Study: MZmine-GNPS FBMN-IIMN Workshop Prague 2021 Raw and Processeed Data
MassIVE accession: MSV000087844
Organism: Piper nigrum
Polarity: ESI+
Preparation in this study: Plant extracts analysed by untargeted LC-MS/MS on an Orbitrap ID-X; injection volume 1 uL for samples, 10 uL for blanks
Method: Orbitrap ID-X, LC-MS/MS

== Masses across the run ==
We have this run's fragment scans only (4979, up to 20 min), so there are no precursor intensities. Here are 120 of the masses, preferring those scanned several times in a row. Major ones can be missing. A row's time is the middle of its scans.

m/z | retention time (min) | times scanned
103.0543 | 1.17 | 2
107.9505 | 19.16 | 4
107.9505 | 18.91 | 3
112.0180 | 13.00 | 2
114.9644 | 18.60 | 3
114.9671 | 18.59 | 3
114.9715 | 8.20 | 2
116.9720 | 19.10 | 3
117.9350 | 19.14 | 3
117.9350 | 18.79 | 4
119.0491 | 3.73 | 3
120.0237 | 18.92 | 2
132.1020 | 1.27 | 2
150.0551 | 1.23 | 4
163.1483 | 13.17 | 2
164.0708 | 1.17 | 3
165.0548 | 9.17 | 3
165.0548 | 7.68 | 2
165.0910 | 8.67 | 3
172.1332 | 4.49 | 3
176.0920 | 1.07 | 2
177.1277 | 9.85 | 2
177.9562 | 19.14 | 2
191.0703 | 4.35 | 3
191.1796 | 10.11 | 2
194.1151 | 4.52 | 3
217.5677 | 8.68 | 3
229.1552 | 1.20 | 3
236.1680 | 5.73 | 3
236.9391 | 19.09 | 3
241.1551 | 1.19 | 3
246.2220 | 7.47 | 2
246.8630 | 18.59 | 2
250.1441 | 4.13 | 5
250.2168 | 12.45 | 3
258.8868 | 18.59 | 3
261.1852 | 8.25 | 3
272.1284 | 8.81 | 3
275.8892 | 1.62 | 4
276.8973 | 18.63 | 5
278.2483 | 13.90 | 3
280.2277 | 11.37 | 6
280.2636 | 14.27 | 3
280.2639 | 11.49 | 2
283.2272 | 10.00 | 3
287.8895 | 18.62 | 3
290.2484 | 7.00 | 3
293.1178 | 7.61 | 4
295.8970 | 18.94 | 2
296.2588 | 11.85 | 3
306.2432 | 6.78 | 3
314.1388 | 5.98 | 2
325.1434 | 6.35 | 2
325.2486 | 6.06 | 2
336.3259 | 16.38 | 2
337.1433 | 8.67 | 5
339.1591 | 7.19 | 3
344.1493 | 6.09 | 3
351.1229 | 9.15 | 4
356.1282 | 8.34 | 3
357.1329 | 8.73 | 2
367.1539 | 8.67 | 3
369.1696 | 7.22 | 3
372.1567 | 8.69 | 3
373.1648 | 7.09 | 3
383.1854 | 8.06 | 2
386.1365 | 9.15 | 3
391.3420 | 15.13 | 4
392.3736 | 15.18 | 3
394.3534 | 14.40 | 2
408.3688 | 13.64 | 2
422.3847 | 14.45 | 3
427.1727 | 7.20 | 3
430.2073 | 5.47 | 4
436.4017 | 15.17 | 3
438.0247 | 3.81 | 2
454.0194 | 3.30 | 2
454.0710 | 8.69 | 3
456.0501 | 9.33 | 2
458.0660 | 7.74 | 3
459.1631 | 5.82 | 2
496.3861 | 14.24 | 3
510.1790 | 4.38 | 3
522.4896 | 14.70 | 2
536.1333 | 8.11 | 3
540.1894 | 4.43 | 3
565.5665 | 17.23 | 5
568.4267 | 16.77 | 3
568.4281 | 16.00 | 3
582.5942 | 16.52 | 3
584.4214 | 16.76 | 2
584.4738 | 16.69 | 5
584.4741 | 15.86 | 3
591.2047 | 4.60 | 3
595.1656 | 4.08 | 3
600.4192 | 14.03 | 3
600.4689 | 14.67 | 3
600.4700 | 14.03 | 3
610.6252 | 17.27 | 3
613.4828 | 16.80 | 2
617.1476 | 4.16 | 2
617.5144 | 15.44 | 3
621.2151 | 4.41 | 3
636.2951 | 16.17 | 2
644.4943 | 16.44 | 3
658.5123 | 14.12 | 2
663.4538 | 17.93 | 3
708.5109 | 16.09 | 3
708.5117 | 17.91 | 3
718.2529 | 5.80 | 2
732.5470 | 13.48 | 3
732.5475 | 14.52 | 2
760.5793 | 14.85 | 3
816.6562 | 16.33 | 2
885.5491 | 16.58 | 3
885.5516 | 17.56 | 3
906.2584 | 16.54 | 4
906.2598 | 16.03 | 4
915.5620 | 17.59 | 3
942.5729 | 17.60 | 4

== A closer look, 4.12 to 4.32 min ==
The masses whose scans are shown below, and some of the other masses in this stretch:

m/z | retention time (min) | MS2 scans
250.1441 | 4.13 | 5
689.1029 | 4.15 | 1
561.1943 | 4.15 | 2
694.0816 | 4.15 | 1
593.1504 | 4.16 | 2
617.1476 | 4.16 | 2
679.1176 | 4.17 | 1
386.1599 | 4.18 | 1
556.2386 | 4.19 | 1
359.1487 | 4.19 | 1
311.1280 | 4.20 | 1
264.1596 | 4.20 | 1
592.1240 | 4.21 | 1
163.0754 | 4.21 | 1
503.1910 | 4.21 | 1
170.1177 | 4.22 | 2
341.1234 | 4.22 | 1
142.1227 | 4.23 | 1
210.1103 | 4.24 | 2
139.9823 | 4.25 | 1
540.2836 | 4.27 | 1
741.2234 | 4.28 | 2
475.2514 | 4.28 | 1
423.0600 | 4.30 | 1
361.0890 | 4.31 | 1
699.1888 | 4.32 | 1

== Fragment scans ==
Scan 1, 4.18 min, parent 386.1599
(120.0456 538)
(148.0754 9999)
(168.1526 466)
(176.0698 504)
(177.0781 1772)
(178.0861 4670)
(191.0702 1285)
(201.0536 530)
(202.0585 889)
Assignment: Tentative composition C21H24NO6+. Estimated probability 0.65.
Ranked candidates for C21H23NO6 [M+H]+: COc1ccc(C2=NOC(Cc3ccc(OC(C)=O)c(OC)c3)C2)c(OC)c1 (0.11); not listed (0.89)
Peak assignments: 148.0754 = C9H10NO+; 176.0698 = C10H10NO2+; 177.0781 = C10H11NO2+•; 178.0861 = C10H12NO2+; 191.0702 = C11H11O3+; 201.0536 = C12H9O3+

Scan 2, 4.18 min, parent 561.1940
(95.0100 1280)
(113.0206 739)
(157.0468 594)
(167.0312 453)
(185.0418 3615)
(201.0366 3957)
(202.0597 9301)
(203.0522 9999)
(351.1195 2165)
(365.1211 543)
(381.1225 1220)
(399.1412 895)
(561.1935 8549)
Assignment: [M+Na]+ of C26H34O12; a weak lead is COc1cc(C(OC2OC(CO)C(O)C(O)C2O)C(CO)Oc2ccc(C=CCO)cc2OC)ccc1O or something close to it. Estimated probability 0.53.
Ranked candidates for C26H34O12 [M+Na]+: COc1cc(C(OC2OC(CO)C(O)C(O)C2O)C(CO)Oc2ccc(C=CCO)cc2OC)ccc1O (0.23); COc1ccc(C(OC2OC(CO)C(O)C(O)C2O)C(CO)Oc2ccc(C=CCO)cc2OC)cc1O (0.10); Citrusin A, COc1cc(C=CCO)ccc1OC(CO)C(O)c1ccc(OC2OC(CO)C(O)C(O)C2O)c(OC)c1 (0.06); COc1cc(C(O)C(COC2OC(CO)C(O)C(O)C2O)Oc2ccc(C=CCO)cc2OC)ccc1O (0.05); not listed (0.56)
Peak assignments: 95.0100 = C3H4NaO2+; 113.0206 = C3H6NaO3+; 157.0468 = C5H10NaO4+; 167.0312 = C6H8NaO4+; 185.0418 = C6H10NaO5+; 201.0366 = C6H10NaO6+; 202.0597 = C10H11NaO3+•; 203.0522 = C6H12NaO6+; 351.1195 = C19H20NaO5+; 399.1412 = C20H24NaO7+; 561.1935 = C26H34NaO12+ precursor

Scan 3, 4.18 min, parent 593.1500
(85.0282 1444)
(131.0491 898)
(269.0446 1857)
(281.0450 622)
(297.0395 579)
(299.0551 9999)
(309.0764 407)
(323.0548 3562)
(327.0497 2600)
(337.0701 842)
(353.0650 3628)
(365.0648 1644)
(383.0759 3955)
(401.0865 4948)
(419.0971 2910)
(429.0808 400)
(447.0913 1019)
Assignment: C27H29O15+; most likely C27H28O15 as [M+H]+. No structure assigned. Estimated probability 0.93.
Peak assignments: 85.0282 = C4H5O2+; 131.0491 = C9H7O+; 269.0446 = C15H9O5+; 297.0395 = C16H9O6+; 299.0551 = C16H11O6+; 323.0548 = C18H11O6+; 327.0497 = C17H11O7+; 337.0701 = C19H13O6+; 353.0650 = C19H13O7+; 365.0648 = C20H13O7+; 383.0759 = C20H15O8+; 401.0865 = C20H17O9+; 419.0971 = C20H19O10+; 429.0808 = C21H17O10+; 447.0913 = C21H19O11+

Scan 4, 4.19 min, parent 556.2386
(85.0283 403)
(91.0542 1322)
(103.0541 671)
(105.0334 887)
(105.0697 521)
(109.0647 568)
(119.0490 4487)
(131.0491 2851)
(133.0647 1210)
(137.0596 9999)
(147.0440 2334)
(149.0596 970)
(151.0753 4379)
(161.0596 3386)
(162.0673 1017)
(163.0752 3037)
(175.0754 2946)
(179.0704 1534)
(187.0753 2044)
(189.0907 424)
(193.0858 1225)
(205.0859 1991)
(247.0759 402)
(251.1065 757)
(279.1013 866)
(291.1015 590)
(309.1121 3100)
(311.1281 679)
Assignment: Elutes with scan 2, and together they fit one molecule, C26H34O12, as [M+Na]+ there and [M+NH4]+ here. [M+NH4]+ of C26H34O12; a weak lead is COc1cc(C(OC2OC(CO)C(O)C(O)C2O)C(CO)Oc2ccc(C=CCO)cc2OC)ccc1O or something close to it. Estimated probability 0.53.
Peak assignments: 85.0283 = C4H5O2+; 91.0542 = C7H7+; 103.0541 = C8H7+; 105.0334 = C7H5O+; 105.0697 = C8H9+; 109.0647 = C7H9O+; 119.0490 = C8H7O+; 131.0491 = C9H7O+; 133.0647 = C9H9O+; 137.0596 = C8H9O2+; 147.0440 = C9H7O2+; 149.0596 = C9H9O2+; 151.0753 = C9H11O2+; 161.0596 = C10H9O2+; 162.0673 = C10H10O2+•; 163.0752 = C10H11O2+; 175.0754 = C11H11O2+; 179.0704 = C10H11O3+; 187.0753 = C12H11O2+; 189.0907 = C12H13O2+; 193.0858 = C11H13O3+; 205.0859 = C12H13O3+; 251.1065 = C17H15O2+; 279.1013 = C18H15O3+; 291.1015 = C19H15O3+

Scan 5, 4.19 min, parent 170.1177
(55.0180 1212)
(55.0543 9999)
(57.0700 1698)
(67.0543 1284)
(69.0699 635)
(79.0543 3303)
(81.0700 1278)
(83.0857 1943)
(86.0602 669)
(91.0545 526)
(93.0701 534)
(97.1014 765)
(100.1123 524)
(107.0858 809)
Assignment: The ion is C9H16NO2+. Estimated probability 0.99.
Peak assignments: 55.0180 = C3H3O+; 55.0543 = C4H7+; 57.0700 = C4H9+; 67.0543 = C5H7+; 69.0699 = C5H9+; 79.0543 = C6H7+; 81.0700 = C6H9+; 83.0857 = C6H11+; 86.0602 = C4H8NO+; 91.0545 = C7H7+; 93.0701 = C7H9+; 97.1014 = C7H13+; 100.1123 = C6H14N+; 107.0858 = C8H11+

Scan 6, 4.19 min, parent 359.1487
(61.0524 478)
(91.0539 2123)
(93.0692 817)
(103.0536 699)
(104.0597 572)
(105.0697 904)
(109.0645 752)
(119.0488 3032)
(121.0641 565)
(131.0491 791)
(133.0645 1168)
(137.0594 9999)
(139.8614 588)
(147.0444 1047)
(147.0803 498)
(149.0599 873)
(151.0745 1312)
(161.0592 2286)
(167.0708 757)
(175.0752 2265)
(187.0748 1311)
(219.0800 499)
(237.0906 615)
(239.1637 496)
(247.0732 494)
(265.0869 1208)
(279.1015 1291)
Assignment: [M+H-H2O]+ of C20H24O7; a weak lead is COc1cc(C(O)C(CO)Oc2ccc(C=CCO)cc2OC)ccc1O or something close to it. Estimated probability 0.52.
Ranked candidates for C20H24O7 [M+H-H2O]+: COc1cc(C(O)C(CO)Oc2ccc(C=CCO)cc2OC)ccc1O (0.34); not listed (0.66)
Peak assignments: 91.0539 = C7H7+; 93.0692 = C7H9+; 103.0536 = C8H7+; 105.0697 = C8H9+; 109.0645 = C7H9O+; 119.0488 = C8H7O+; 121.0641 = C8H9O+; 131.0491 = C9H7O+; 133.0645 = C9H9O+; 137.0594 = C8H9O2+; 147.0444 = C9H7O2+; 147.0803 = C10H11O+; 149.0599 = C9H9O2+; 151.0745 = C9H11O2+; 161.0592 = C10H9O2+; 167.0708 = C9H11O3+; 175.0752 = C11H11O2+; 187.0748 = C12H11O2+; 237.0906 = C16H13O2+; 279.1015 = C18H15O3+

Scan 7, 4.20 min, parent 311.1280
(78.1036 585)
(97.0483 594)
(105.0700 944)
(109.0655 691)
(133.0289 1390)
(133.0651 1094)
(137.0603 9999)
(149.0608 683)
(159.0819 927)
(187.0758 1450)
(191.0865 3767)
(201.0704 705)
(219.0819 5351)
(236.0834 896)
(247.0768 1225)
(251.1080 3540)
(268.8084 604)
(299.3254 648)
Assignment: Tentative composition C19H19O4+. This ion alone may not settle the call.

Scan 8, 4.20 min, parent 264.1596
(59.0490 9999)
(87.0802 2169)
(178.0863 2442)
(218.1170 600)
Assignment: The ion is C15H22NO3+. Estimated probability 1.00.
Peak assignments: 59.0490 = C3H7O+; 87.0802 = C5H11O+; 178.0863 = C10H12NO2+; 218.1170 = C13H16NO2+

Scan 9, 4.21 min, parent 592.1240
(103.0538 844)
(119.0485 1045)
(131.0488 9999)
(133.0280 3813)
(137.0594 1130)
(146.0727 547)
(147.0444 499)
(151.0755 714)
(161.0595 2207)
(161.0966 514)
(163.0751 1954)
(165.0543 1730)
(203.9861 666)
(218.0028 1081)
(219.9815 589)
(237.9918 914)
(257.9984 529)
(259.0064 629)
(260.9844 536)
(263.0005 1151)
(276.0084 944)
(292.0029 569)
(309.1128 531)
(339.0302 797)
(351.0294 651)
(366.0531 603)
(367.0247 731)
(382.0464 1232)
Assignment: Fragments with one fitting formula: 151.0755 C9H11O2+, 103.0538 C8H7+.

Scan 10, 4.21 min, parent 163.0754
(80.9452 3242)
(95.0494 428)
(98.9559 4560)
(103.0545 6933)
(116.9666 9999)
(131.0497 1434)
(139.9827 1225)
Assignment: The ion is C10H11O2+. Much of the strong signal is not assigned to this ion.

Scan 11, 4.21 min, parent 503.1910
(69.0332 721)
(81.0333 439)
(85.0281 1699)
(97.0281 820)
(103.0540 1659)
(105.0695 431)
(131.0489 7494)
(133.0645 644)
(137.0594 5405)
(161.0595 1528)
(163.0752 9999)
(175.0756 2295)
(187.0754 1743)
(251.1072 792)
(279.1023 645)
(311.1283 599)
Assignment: The ion is C26H31O10+. Estimated probability 0.99.
Peak assignments: 69.0332 = C4H5O+; 81.0333 = C5H5O+; 85.0281 = C4H5O2+; 97.0281 = C5H5O2+; 103.0540 = C8H7+; 105.0695 = C8H9+; 131.0489 = C9H7O+; 133.0645 = C9H9O+; 137.0594 = C8H9O2+; 161.0595 = C10H9O2+; 163.0752 = C10H11O2+; 175.0756 = C11H11O2+; 187.0754 = C12H11O2+

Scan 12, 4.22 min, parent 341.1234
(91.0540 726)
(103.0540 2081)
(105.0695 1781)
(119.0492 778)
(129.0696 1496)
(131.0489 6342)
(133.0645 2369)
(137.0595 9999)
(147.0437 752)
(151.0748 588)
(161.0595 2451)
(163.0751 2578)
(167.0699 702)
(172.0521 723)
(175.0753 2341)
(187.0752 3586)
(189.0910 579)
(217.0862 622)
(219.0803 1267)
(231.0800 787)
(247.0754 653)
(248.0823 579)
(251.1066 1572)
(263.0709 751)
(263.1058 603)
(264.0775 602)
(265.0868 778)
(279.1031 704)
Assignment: Tentative composition C16H21O8+. Estimated probability 0.74.
Peak assignments: 91.0540 = C7H7+; 103.0540 = C8H7+; 105.0695 = C8H9+; 119.0492 = C8H7O+; 129.0696 = C10H9+; 131.0489 = C9H7O+; 133.0645 = C9H9O+; 137.0595 = C8H9O2+; 147.0437 = C9H7O2+; 151.0748 = C9H11O2+; 161.0595 = C10H9O2+; 163.0751 = C10H11O2+; 167.0699 = C9H11O3+; 175.0753 = C11H11O2+; 187.0752 = C12H11O2+; 189.0910 = C12H13O2+; 217.0862 = C13H13O3+

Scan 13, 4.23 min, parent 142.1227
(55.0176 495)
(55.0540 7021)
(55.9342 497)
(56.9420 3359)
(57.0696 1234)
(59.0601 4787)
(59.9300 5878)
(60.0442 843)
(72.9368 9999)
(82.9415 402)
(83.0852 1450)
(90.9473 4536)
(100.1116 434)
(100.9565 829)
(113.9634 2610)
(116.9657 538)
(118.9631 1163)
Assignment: The ion is C8H16NO+. Much of the strong signal is not assigned to this ion.

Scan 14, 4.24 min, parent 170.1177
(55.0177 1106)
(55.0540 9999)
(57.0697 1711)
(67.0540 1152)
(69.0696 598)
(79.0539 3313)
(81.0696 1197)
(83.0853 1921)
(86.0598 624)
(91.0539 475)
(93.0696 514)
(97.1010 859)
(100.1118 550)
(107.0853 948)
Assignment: The ion is C9H16NO2+. Estimated probability 0.99.
Peak assignments: 55.0177 = C3H3O+; 55.0540 = C4H7+; 57.0697 = C4H9+; 67.0540 = C5H7+; 69.0696 = C5H9+; 79.0539 = C6H7+; 81.0696 = C6H9+; 83.0853 = C6H11+; 86.0598 = C4H8NO+; 91.0539 = C7H7+; 93.0696 = C7H9+; 97.1010 = C7H13+; 100.1118 = C6H14N+; 107.0853 = C8H11+

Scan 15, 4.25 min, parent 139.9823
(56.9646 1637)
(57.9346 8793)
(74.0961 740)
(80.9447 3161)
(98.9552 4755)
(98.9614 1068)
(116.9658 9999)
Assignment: Likely inorganic or metal-containing ion. Estimated probability 0.80.

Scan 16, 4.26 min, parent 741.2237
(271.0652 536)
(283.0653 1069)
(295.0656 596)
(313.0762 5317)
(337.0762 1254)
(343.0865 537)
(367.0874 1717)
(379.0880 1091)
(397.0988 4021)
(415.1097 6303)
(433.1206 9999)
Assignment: The ion is C33H41O19+.

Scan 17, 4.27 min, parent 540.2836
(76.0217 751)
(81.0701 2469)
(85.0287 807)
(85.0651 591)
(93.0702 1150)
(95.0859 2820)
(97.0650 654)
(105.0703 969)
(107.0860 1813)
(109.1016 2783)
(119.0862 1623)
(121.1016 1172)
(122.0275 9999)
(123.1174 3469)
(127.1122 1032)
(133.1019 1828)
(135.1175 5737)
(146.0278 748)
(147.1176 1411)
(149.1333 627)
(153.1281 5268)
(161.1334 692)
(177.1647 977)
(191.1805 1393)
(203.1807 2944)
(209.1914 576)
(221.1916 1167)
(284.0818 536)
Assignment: Fragments with one fitting formula: 97.0650 C6H9O+, 95.0859 C7H11+, 93.0702 C7H9+, 85.0651 C5H9O+, 85.0287 C4H5O2+, 81.0701 C6H9+.

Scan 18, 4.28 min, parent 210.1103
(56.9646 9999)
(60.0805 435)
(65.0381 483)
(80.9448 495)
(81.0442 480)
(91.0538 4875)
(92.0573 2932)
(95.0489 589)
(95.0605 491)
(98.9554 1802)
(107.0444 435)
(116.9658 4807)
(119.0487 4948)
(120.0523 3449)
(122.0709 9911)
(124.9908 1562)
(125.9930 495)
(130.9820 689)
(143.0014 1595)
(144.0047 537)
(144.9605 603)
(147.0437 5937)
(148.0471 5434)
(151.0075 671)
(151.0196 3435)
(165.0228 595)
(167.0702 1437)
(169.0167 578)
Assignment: Tentative composition C9H17NNaO3+. This ion alone may not settle the call. Much of the strong signal is not assigned to this ion.

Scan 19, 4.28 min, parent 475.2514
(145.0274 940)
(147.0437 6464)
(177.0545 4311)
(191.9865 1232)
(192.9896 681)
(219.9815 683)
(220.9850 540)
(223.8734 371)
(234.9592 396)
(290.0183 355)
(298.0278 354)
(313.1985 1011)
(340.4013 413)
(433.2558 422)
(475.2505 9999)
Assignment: Neutral losses: C6H10O5 to 313.1985. Candidate ion formulas, none certain: C21H40NaO10+, score 0.52. If right, neutral C21H40O10, [M+Na]+. Under C21H40NaO10+: assigned product ions: 313.1985 C15H30NaO5+, 177.0545 C10H9O3+, 147.0437 C9H7O2+, 145.0274 C9H5O2+.

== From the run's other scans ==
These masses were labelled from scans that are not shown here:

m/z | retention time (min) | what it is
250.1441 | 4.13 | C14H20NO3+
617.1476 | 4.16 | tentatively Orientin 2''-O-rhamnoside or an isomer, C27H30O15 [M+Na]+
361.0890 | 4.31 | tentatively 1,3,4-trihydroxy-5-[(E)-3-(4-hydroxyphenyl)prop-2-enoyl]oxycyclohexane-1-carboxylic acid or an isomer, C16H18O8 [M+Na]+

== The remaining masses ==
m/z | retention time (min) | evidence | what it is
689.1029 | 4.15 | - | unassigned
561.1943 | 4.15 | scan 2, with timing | probably [M+Na]+ of the molecule that gives 556.2386 (C26H34O12)
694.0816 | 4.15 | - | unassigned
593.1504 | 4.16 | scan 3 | probably C27H28O15 [M+H]+
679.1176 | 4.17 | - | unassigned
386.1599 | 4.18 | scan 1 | tentatively C21H24NO6+
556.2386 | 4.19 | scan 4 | tentatively COc1cc(C(OC2OC(CO)C(O)C(O)C2O)C(CO)Oc2ccc(C=CCO)cc2OC)ccc1O or an isomer, C26H34O12 [M+NH4]+
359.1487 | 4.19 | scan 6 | tentatively COc1cc(C(O)C(CO)Oc2ccc(C=CCO)cc2OC)ccc1O or an isomer, C20H24O7 [M+H-H2O]+
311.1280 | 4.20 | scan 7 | tentatively C19H19O4+
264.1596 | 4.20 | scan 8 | C15H22NO3+
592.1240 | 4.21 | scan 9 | unassigned
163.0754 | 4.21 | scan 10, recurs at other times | probably C10H11O2+ (the spectrum may be mixed) (perhaps background, or a peak's tail)
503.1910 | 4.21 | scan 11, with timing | probably [M+H-2H2O]+ of the molecule that gives 556.2386 (C26H34O12)
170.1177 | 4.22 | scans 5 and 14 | C9H16NO2+
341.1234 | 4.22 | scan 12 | tentatively C16H21O8+
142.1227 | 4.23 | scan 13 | probably C8H16NO+ (the spectrum may be mixed)
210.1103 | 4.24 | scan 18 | tentatively C9H17NNaO3+ (the spectrum may be mixed)
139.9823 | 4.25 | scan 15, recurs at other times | probably an inorganic or metal-containing ion (perhaps background, or a peak's tail)
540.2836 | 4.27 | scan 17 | unassigned
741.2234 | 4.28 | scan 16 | probably C33H41O19+
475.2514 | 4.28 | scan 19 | unassigned
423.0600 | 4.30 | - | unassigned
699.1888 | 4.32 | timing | probably [2M+Na]+ of the molecule that gives 361.0890 (C16H18O8)

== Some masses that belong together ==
- At 4.19 min, 3 masses probably come from one molecule, tentatively COc1cc(C(OC2OC(CO)C(O)C(O)C2O)C(CO)Oc2ccc(C=CCO)cc2OC)ccc1O or an isomer (C26H34O12): 556.2386 [M+NH4]+, 561.1943 [M+Na]+ and 503.1910 [M+H-2H2O]+.
- At 4.31 min, 2 masses probably come from one molecule, tentatively 1,3,4-trihydroxy-5-[(E)-3-(4-hydroxyphenyl)prop-2-enoyl]oxycyclohexane-1-carboxylic acid or an isomer (C16H18O8): 361.0890 [M+Na]+ and 699.1888 [2M+Na]+.